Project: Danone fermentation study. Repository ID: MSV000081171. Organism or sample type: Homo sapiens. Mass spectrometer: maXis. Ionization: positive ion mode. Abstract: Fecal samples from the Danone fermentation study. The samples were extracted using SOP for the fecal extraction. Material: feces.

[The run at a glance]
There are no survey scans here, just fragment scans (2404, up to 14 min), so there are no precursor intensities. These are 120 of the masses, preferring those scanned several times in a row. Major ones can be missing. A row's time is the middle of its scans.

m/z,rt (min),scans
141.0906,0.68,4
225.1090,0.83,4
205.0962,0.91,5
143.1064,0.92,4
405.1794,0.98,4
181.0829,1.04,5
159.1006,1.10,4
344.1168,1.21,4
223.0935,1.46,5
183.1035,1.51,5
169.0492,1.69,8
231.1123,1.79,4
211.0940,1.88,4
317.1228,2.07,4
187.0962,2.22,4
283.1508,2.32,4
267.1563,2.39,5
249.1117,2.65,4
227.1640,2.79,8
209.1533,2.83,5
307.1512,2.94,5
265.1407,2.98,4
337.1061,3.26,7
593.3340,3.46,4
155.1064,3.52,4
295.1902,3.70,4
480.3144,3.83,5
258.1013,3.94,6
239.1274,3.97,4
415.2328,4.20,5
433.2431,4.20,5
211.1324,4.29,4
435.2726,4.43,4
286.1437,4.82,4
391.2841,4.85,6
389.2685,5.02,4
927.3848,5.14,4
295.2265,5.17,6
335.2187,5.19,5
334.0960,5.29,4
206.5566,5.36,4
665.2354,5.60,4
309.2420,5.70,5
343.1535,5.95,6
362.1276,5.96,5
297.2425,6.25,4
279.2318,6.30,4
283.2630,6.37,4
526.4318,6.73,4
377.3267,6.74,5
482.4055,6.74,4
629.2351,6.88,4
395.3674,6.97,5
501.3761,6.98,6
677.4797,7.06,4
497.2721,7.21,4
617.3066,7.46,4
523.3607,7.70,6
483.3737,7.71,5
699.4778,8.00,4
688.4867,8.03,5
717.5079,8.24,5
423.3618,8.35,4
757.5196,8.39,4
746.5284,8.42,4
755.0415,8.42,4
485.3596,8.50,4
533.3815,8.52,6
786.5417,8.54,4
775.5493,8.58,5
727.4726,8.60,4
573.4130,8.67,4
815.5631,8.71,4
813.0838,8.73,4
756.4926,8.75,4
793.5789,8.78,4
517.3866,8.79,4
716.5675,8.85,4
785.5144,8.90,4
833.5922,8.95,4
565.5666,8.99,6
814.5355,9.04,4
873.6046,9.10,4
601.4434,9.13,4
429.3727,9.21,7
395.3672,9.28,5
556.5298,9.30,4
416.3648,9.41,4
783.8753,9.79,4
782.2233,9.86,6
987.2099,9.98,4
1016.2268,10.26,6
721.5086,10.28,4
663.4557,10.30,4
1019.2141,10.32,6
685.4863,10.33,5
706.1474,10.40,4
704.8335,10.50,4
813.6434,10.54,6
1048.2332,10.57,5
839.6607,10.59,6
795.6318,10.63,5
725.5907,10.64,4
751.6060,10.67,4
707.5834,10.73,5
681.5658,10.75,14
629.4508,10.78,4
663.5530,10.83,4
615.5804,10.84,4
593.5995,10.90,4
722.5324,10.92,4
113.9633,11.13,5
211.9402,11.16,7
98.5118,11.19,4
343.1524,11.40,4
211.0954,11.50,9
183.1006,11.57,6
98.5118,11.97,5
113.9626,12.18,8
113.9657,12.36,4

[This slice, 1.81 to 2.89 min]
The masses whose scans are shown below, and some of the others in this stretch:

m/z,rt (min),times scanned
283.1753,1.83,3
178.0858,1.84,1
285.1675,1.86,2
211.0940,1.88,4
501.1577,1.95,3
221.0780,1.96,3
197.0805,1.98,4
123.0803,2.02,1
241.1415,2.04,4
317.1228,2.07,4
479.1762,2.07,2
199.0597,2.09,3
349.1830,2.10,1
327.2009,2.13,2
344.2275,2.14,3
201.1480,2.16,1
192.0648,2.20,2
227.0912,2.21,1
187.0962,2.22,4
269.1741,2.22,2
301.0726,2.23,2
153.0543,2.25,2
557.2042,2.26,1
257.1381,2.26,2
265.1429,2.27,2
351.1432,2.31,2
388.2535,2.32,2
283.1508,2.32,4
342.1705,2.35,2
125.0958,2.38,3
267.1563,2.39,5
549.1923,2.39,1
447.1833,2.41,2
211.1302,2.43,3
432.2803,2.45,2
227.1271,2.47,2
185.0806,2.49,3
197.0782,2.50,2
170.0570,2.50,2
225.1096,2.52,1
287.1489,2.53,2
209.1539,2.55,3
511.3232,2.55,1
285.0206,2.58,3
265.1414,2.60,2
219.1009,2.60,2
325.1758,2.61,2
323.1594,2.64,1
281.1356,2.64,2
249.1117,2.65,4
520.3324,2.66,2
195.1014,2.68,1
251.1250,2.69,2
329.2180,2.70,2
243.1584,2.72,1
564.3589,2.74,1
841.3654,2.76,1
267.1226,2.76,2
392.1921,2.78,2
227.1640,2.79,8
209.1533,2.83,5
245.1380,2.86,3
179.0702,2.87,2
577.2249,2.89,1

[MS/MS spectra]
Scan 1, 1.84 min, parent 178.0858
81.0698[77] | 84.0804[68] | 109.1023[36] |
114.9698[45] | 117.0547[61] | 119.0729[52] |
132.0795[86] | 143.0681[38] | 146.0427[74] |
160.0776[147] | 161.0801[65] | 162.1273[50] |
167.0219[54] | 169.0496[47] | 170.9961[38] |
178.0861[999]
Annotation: Likely formula C10H11NO2 ([M+H]+, ion C10H12NO2+).

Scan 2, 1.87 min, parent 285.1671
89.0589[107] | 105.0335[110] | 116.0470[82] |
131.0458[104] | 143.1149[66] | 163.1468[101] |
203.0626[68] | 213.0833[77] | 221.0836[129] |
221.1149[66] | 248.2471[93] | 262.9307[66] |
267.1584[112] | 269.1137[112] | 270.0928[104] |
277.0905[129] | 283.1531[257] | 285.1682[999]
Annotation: By mass alone: 163.1468 C12H19+, 89.0589 C4H9O2+. Commonly read as 89.0589 (polyethylene glycol unit), though other structures fit.

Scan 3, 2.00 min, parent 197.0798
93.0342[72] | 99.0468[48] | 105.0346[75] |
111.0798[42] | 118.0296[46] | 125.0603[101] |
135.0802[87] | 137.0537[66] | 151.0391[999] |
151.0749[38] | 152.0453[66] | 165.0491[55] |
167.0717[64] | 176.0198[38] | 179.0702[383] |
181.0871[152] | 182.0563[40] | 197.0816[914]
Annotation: Likely formula C10H12O4 ([M+H]+, ion C10H13O4+). Confidence 0.93.
Fragment ions: 93.0342 C6H5O+ (C4H8O3 lost); 111.0798 C7H11O+ (C3H2O3 lost); 125.0603 C7H9O2+ (C3H4O2 lost); 135.0802 C9H11O+ (CH2O3 lost); 151.0391 C8H7O3+ (C2H6O lost); 179.0702 C10H11O3+ (H2O lost); 197.0816 C10H13O4+ (precursor)
Chance of each structure for C10H12O4 [M+H]+: beta-Hydroxypropiovanillone, COc1cc(C(=O)CCO)ccc1O 0.34; Ethyl vanillate, CCOC(=O)c1ccc(O)c(OC)c1 0.07; 2,4'-dihydroxy-3'-methoxypropiophenone, COc1cc(C(=O)C(C)O)ccc1O 0.03; other 0.56

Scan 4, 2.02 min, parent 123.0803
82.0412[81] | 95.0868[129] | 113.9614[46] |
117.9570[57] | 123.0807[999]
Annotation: Likely formula C8H10O ([M+H]+, ion C8H11O+).

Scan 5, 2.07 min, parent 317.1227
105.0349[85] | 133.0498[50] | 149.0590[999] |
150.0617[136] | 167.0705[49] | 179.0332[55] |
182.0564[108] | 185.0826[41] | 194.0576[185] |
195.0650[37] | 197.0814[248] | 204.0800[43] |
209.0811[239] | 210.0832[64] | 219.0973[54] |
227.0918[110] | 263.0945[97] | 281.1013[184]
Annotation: Ion formula C14H21O8+; adduct and structure open. May be an in-source fragment. Confidence 0.98.
Fragment ions: 133.0498 C5H9O4+ (C9H12O4 lost); 149.0590 C9H9O2+ (C5H12O6 lost); 167.0705 C9H11O3+ (C5H10O5 lost); 182.0564 C9H10O4+•; 194.0576 C10H10O4+•; 197.0814 C10H13O4+ (C4H8O4 lost); 209.0811 C11H13O4+ (C3H8O4 lost); 227.0918 C11H15O5+ (C3H6O3 lost); 281.1013 C14H17O6+ (2 H2O lost)

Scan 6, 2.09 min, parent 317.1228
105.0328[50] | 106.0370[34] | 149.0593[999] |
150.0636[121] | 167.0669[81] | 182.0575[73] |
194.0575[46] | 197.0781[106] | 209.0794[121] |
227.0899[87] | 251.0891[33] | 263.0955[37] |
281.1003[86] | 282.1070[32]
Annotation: Ion formula C14H21O8+; adduct and structure open. May be an in-source fragment. Confidence 0.98.
Fragment ions: 105.0328 C7H5O+; 149.0593 C9H9O2+ (C5H12O6 lost); 209.0794 C11H13O4+ (C3H8O4 lost); 227.0899 C11H15O5+ (C3H6O3 lost); 281.1003 C14H17O6+ (2 H2O lost)

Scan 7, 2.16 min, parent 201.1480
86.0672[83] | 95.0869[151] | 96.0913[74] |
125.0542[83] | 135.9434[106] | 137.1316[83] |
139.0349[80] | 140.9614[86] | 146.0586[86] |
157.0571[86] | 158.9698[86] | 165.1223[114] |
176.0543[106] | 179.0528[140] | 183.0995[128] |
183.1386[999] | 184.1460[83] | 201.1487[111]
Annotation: Best ion formula, uncertain: C11H21O3+.

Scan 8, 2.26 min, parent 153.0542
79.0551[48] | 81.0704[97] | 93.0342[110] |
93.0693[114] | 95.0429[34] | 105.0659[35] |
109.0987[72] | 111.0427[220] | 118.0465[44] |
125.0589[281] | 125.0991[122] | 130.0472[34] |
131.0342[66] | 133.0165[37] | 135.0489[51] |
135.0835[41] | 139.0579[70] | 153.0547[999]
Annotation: Likely formula C8H8O3 ([M+H]+, ion C8H9O3+).

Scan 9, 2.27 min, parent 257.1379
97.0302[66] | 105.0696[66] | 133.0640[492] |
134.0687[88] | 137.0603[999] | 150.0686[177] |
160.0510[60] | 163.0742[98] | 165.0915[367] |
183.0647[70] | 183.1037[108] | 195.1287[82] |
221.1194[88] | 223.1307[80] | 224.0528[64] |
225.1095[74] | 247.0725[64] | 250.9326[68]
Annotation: Best ion formula, uncertain: C13H21O5+. This scan alone may not settle the call. Confidence 0.80.
Fragment ions: 105.0696 C8H9+ (C5H12O5 lost); 133.0640 C9H9O+; 137.0603 C8H9O2+ (C5H12O3 lost); 163.0742 C10H11O2+; 165.0915 C10H13O2+ (C3H8O3 lost); 183.0647 C9H11O4+ (C4H10O lost)

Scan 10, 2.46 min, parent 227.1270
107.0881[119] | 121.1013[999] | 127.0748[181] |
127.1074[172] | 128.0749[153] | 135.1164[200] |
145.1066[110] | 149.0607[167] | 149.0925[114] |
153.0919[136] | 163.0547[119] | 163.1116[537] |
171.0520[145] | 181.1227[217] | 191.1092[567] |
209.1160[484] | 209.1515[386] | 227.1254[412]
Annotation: Ion formula C12H19O4+; adduct and structure open. Confidence 0.94.
Fragment ions: 121.1013 C9H13+ (C3H6O4 lost); 127.0748 C7H11O2+ (C5H8O2 lost); 135.1164 C10H15+ (C2H4O4 lost); 163.1116 C11H15O+ (CH2O2 + H2O lost); 181.1227 C11H17O2+ (CH2O2 lost); 209.1160 C12H17O3+ (H2O lost); 227.1254 C12H19O4+ (precursor)

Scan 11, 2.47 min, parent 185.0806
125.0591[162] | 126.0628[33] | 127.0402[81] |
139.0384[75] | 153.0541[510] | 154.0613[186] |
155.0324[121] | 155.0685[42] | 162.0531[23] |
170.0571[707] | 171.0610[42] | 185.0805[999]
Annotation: Likely formula C9H12O4 ([M+H]+, ion C9H13O4+). Confidence 0.94.
Fragment ions: 125.0591 C7H9O2+ (C2H4O2 lost); 139.0384 C7H7O3+ (C2H6O lost); 153.0541 C8H9O3+ (CH4O lost); 154.0613 C8H10O3+•; 170.0571 C8H10O4+•; 185.0805 C9H13O4+ (precursor)

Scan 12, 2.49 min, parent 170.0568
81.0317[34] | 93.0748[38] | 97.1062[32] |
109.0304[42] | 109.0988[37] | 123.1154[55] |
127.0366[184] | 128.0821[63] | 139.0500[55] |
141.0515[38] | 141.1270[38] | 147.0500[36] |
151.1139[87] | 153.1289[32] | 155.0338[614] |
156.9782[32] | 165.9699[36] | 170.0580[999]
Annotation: By mass alone: 139.0500 C6H7N2O2+.

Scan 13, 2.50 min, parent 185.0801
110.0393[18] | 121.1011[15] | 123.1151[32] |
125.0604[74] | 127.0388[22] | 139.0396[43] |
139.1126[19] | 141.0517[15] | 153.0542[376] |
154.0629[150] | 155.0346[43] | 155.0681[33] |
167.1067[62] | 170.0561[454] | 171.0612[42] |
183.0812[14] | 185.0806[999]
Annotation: Likely formula C9H12O4 ([M+H]+, ion C9H13O4+). Confidence 0.94.
Fragment ions: 125.0604 C7H9O2+ (C2H4O2 lost); 127.0388 C6H7O3+ (C3H6O lost); 153.0542 C8H9O3+ (CH4O lost); 154.0629 C8H10O3+•; 170.0561 C8H10O4+•; 185.0806 C9H13O4+ (precursor)

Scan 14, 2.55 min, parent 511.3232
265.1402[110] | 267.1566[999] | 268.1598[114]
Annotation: Ion formula C26H48NaO8+; adduct and structure open. Confidence 0.98.
Fragment ions: 265.1402 C13H22NaO4+; 267.1566 C13H24NaO4+

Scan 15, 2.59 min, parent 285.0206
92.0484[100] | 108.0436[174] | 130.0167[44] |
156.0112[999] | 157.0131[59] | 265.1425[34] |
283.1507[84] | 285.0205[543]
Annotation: C10H9ClN4O2S, seen as [M+H]+; assigned to Sulfachloropyridazine, Nc1ccc(S(=O)(=O)Nc2ccc(Cl)nn2)cc1. Confidence 0.90.
Fragment ions: 92.0484 C6H6N+ (C4H4ClN3O2S lost); 108.0436 C6H6NO+ (C4H4ClN3OS lost); 130.0167 C4H5ClN3+ (C6H5NO2S lost); 156.0112 C6H6NO2S+ (C4H4ClN3 lost); 285.0205 C10H10ClN4O2S+ (precursor)
Chance of each structure for C10H9ClN4O2S [M+H]+: Sulfachloropyridazine, Nc1ccc(S(=O)(=O)Nc2ccc(Cl)nn2)cc1 0.90; Sulfaclozine, Nc1ccc(S(=O)(=O)Nc2cncc(Cl)n2)cc1 0.04; other 0.06

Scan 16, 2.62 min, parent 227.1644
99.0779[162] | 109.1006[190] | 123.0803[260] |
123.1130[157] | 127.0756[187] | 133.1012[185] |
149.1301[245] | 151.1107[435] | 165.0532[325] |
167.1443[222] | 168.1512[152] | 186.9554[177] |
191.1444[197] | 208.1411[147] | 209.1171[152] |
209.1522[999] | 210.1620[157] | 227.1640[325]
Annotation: Ion formula C13H23O3+; adduct and structure open. Confidence 0.97.
Fragment ions: 109.1006 C8H13+ (C5H10O3 lost); 123.0803 C8H11O+ (C5H12O2 lost); 127.0756 C7H11O2+ (C6H12O lost); 133.1012 C10H13+; 151.1107 C10H15O+ (C3H8O2 lost); 209.1522 C13H21O2+ (H2O lost); 227.1640 C13H23O3+ (precursor)

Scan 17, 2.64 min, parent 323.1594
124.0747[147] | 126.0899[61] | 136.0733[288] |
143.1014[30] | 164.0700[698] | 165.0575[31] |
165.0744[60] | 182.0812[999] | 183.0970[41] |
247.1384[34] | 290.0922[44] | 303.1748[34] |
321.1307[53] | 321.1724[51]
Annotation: Best ion formula, uncertain: C16H23N2O5+. Confidence 0.51.
Fragment ions: 124.0747 C7H10NO+ (C9H13NO4 lost); 164.0700 C9H10NO2+ (C7H13NO3 lost); 182.0812 C9H12NO3+ (C7H11NO2 lost); 183.0970 C5H15N2O5+ (C11H8 lost)

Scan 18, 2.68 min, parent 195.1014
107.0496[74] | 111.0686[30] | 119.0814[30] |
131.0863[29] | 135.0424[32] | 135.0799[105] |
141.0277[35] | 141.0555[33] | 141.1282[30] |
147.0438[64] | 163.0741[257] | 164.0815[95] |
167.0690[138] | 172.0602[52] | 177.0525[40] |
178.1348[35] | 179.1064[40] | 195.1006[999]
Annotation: Ion formula C11H15O3+; adduct and structure open.

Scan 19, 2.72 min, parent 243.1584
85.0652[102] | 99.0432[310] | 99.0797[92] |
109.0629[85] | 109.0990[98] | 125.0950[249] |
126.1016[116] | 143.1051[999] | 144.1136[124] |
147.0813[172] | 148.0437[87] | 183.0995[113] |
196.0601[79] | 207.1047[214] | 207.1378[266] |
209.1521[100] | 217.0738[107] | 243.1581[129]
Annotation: Best ion formula, uncertain: C13H23O4+. This scan alone may not settle the call.

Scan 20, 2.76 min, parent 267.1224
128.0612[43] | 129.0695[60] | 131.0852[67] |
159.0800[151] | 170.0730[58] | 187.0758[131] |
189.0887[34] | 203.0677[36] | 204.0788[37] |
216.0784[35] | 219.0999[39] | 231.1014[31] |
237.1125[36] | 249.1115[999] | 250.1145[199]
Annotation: Ion formula C14H19O5+; adduct and structure open. Confidence 1.00.
Fragment ions: 129.0695 C10H9+ (C4H10O5 lost); 131.0852 C10H11+ (C4H8O5 lost); 159.0800 C11H11O+ (C3H8O4 lost); 187.0758 C12H11O2+; 249.1115 C14H17O4+ (H2O lost)

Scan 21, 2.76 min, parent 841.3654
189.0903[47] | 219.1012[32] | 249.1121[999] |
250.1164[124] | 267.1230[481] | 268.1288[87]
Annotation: Ion formula C44H57O16+; adduct and structure open. Confidence 0.94.
Fragment ions: 189.0903 C12H13O2+; 249.1121 C14H17O4+; 267.1230 C14H19O5+

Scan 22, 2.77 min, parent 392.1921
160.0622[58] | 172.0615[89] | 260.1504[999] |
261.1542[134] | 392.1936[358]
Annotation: Likely formula C18H25N5O5 ([M+H]+, ion C18H26N5O5+). Confidence 0.97. Class: Purine nucleosides.
Fragment ions: 160.0622 C7H6N5+; 172.0615 C8H6N5+; 260.1504 C13H18N5O+ (C5H8O4 lost); 392.1936 C18H26N5O5+ (precursor)
Chance of each structure for C18H25N5O5 [M+H]+: CCCCCC(O)c1cnc2c3ncn(C4OC(CO)C(O)C4O)c3ncn12 (in silico) 0.19; CCCCCC(O)C#Cc1nc(N)c2ncn(C3OC(CO)C(O)C3O)c2n1 0.12; other 0.69

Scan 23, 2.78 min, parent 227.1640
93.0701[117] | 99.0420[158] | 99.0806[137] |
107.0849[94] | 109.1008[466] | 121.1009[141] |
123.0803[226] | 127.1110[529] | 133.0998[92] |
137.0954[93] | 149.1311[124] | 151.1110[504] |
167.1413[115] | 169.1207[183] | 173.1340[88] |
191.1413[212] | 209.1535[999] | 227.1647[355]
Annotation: Likely formula C13H22O3 ([M+H]+, ion C13H23O3+). Confidence 0.89.
Fragment ions: 93.0701 C7H9+ (C6H14O3 lost); 99.0806 C6H11O+ (C7H12O2 lost); 107.0849 C8H11+ (C5H12O3 lost); 109.1008 C8H13+ (C5H10O3 lost); 121.1009 C9H13+ (C4H10O3 lost); 123.0803 C8H11O+ (C5H12O2 lost); 127.1110 C8H15O+ (C5H8O2 lost); 137.0954 C9H13O+ (C4H10O2 lost); 149.1311 C11H17+ (C2H6O3 lost); 151.1110 C10H15O+ (C3H8O2 lost); 209.1535 C13H21O2+ (H2O lost); 227.1647 C13H23O3+ (precursor)
Chance of each structure for C13H22O3 [M+H]+: 6,6-dimethyl-2,5,10-undecanetrione, CC(=O)CCCC(C)(C)C(=O)CCC(C)=O 0.19; other 0.81

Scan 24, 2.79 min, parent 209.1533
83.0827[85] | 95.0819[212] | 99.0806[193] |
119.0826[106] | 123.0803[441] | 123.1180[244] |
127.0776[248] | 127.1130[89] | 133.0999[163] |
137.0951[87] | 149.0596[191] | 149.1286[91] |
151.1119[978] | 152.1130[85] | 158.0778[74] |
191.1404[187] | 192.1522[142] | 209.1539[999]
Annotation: Appears at about the same time as scan 23, and the two masses fit one molecule, C13H22O3, as [M+H]+ there and [M+H-H2O]+ here. The ion is then C13H21O2+.
Fragment ions: 99.0806 C6H11O+ (C7H10O lost); 123.0803 C8H11O+ (C5H10O lost); 133.0999 C10H13+ (C3H8O2 lost); 137.0951 C9H13O+ (C4H8O lost); 151.1119 C10H15O+ (C3H6O lost); 209.1539 C13H21O2+ (precursor)

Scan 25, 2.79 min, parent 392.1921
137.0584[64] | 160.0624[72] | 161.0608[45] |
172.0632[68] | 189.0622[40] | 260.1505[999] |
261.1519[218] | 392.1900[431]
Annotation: Likely formula C18H25N5O5 ([M+H]+, ion C18H26N5O5+). Confidence 0.93. Class: Purine nucleosides.
Fragment ions: 260.1505 C13H18N5O+ (C5H8O4 lost); 392.1900 C18H26N5O5+ (precursor)
Chance of each structure for C18H25N5O5 [M+H]+: CCCCCC(O)c1cnc2c3ncn(C4OC(CO)C(O)C4O)c3ncn12 (in silico) 0.19; CCCCCC(O)C#Cc1nc(N)c2ncn(C3OC(CO)C(O)C3O)c2n1 0.12; other 0.69

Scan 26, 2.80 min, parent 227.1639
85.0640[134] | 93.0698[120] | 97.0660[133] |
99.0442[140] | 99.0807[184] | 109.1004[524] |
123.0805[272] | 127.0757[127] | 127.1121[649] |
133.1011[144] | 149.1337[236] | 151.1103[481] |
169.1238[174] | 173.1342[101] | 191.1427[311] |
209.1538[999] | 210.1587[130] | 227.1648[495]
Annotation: Likely formula C13H22O3 ([M+H]+, ion C13H23O3+). Confidence 0.89.
Fragment ions: 85.0640 C5H9O+ (C8H14O2 lost); 93.0698 C7H9+ (C6H14O3 lost); 99.0442 C5H7O2+ (C8H16O lost); 99.0807 C6H11O+ (C7H12O2 lost); 109.1004 C8H13+ (C5H10O3 lost); 123.0805 C8H11O+ (C5H12O2 lost); 127.0757 C7H11O2+ (C6H12O lost); 127.1121 C8H15O+ (C5H8O2 lost); 133.1011 C10H13+; 191.1427 C13H19O+ (2 H2O lost); 209.1538 C13H21O2+ (H2O lost); 227.1648 C13H23O3+ (precursor)
Chance of each structure for C13H22O3 [M+H]+: 6,6-dimethyl-2,5,10-undecanetrione, CC(=O)CCCC(C)(C)C(=O)CCC(C)=O 0.19; other 0.81

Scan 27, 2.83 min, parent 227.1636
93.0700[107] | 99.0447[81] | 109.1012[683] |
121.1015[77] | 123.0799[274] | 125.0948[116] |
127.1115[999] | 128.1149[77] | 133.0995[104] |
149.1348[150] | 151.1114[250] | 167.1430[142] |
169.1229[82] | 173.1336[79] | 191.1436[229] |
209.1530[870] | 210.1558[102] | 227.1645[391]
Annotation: Likely formula C13H22O3 ([M+H]+, ion C13H23O3+). Confidence 0.89.
Fragment ions: 93.0700 C7H9+ (C6H14O3 lost); 99.0447 C5H7O2+ (C8H16O lost); 109.1012 C8H13+ (C5H10O3 lost); 121.1015 C9H13+ (C4H10O3 lost); 123.0799 C8H11O+ (C5H12O2 lost); 125.0948 C8H13O+ (C5H10O2 lost); 127.1115 C8H15O+ (C5H8O2 lost); 151.1114 C10H15O+ (C3H8O2 lost); 167.1430 C11H19O+ (C2H4O2 lost); 191.1436 C13H19O+ (2 H2O lost); 209.1530 C13H21O2+ (H2O lost); 227.1645 C13H23O3+ (precursor)
Chance of each structure for C13H22O3 [M+H]+: 6,6-dimethyl-2,5,10-undecanetrione, CC(=O)CCCC(C)(C)C(=O)CCC(C)=O 0.19; other 0.81

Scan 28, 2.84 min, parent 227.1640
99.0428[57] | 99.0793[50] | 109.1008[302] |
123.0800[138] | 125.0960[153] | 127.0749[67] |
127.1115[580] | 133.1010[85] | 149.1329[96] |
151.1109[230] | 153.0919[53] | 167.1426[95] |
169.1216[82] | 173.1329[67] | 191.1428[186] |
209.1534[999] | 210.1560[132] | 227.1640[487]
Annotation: Likely formula C13H22O3 ([M+H]+, ion C13H23O3+). Confidence 0.89.
Fragment ions: 99.0793 C6H11O+ (C7H12O2 lost); 109.1008 C8H13+ (C5H10O3 lost); 123.0800 C8H11O+ (C5H12O2 lost); 125.0960 C8H13O+ (C5H10O2 lost); 127.0749 C7H11O2+ (C6H12O lost); 127.1115 C8H15O+ (C5H8O2 lost); 133.1010 C10H13+; 149.1329 C11H17+ (C2H6O3 lost); 151.1109 C10H15O+ (C3H8O2 lost); 167.1426 C11H19O+ (C2H4O2 lost); 169.1216 C10H17O2+ (C3H6O lost); 173.1329 C13H17+ (3 H2O lost); 191.1428 C13H19O+ (2 H2O lost); 209.1534 C13H21O2+ (H2O lost); 227.1640 C13H23O3+ (precursor)
Chance of each structure for C13H22O3 [M+H]+: 6,6-dimethyl-2,5,10-undecanetrione, CC(=O)CCCC(C)(C)C(=O)CCC(C)=O 0.19; other 0.81

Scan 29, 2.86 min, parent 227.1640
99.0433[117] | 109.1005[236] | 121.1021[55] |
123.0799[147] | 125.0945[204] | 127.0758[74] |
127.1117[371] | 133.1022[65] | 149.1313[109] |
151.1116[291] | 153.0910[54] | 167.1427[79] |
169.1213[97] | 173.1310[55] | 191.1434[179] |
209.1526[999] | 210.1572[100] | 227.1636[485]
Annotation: Likely formula C13H22O3 ([M+H]+, ion C13H23O3+). Confidence 0.89.
Fragment ions: 99.0433 C5H7O2+ (C8H16O lost); 109.1005 C8H13+ (C5H10O3 lost); 123.0799 C8H11O+ (C5H12O2 lost); 127.0758 C7H11O2+ (C6H12O lost); 127.1117 C8H15O+ (C5H8O2 lost); 149.1313 C11H17+ (C2H6O3 lost); 151.1116 C10H15O+ (C3H8O2 lost); 153.0910 C9H13O2+ (C4H10O lost); 167.1427 C11H19O+ (C2H4O2 lost); 169.1213 C10H17O2+ (C3H6O lost); 173.1310 C13H17+ (3 H2O lost); 191.1434 C13H19O+ (2 H2O lost); 209.1526 C13H21O2+ (H2O lost); 227.1636 C13H23O3+ (precursor)
Chance of each structure for C13H22O3 [M+H]+: 6,6-dimethyl-2,5,10-undecanetrione, CC(=O)CCCC(C)(C)C(=O)CCC(C)=O 0.19; other 0.81

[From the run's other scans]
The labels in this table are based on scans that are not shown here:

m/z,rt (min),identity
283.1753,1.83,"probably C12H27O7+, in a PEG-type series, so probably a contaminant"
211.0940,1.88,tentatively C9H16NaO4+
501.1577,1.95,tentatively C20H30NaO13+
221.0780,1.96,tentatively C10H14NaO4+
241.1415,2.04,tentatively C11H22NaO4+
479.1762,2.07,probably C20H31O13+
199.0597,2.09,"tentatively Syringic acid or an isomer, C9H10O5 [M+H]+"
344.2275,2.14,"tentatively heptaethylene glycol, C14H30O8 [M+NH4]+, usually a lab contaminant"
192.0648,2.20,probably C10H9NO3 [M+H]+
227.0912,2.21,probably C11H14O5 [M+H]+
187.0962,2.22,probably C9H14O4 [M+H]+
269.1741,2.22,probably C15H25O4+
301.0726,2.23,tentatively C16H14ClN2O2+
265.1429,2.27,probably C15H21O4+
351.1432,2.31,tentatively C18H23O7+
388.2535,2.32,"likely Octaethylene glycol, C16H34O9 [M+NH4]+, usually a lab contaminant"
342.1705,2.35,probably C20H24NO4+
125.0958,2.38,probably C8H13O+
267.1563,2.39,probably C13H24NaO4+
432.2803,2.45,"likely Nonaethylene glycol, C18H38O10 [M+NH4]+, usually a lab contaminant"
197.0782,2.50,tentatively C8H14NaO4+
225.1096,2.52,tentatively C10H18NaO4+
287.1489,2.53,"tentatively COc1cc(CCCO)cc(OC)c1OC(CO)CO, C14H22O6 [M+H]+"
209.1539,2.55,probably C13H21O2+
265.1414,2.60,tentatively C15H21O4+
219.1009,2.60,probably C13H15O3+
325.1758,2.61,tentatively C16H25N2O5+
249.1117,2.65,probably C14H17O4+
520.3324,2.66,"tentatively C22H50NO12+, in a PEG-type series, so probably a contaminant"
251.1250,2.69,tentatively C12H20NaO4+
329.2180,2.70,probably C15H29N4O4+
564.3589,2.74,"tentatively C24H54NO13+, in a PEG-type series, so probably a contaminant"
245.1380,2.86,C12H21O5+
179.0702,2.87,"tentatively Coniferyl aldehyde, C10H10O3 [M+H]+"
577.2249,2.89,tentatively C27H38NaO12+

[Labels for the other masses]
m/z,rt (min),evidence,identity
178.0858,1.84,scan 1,probably C10H11NO2 [M+H]+
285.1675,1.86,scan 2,no label
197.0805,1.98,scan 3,probably C10H12O4 [M+H]+
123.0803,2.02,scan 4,probably C8H10O [M+H]+
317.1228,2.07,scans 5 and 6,C14H21O8+
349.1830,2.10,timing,"probably [M+Na]+ of the molecule that gives 344.2275 (tentatively heptaethylene glycol), usually a lab contaminant"
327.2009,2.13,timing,"probably [M+H]+ of the molecule that gives 344.2275 (tentatively heptaethylene glycol), usually a lab contaminant"
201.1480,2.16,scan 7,tentatively C11H21O3+
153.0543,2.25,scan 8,probably C8H8O3 [M+H]+
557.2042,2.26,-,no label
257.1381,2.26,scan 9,tentatively C13H21O5+
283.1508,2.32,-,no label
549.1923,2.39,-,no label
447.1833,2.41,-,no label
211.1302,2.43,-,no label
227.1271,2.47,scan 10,C12H19O4+
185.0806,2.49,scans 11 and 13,probably C9H12O4 [M+H]+
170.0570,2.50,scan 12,no label
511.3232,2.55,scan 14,C26H48NaO8+
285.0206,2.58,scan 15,"Sulfachloropyridazine, C10H9ClN4O2S [M+H]+, often an added standard"
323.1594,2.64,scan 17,tentatively C16H23N2O5+
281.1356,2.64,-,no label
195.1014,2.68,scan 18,probably C11H15O3+
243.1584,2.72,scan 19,tentatively C13H23O4+
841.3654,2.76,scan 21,C44H57O16+
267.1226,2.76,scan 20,C14H19O5+
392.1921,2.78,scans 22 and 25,probably C18H25N5O5 [M+H]+
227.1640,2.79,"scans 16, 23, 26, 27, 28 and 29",probably C13H22O3 [M+H]+
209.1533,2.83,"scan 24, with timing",probably [M+H-H2O]+ of the molecule that gives 227.1640 (C13H22O3)

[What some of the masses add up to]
- At 2.14 min, 3 masses probably come from one molecule, tentatively heptaethylene glycol (C14H30O8), usually a lab contaminant: 344.2275 [M+NH4]+, 327.2009 [M+H]+ and 349.1830 [M+Na]+.
- At 2.79 min, 2 masses probably come from one molecule, C13H22O3: 227.1640 [M+H]+ and 209.1533 [M+H-H2O]+.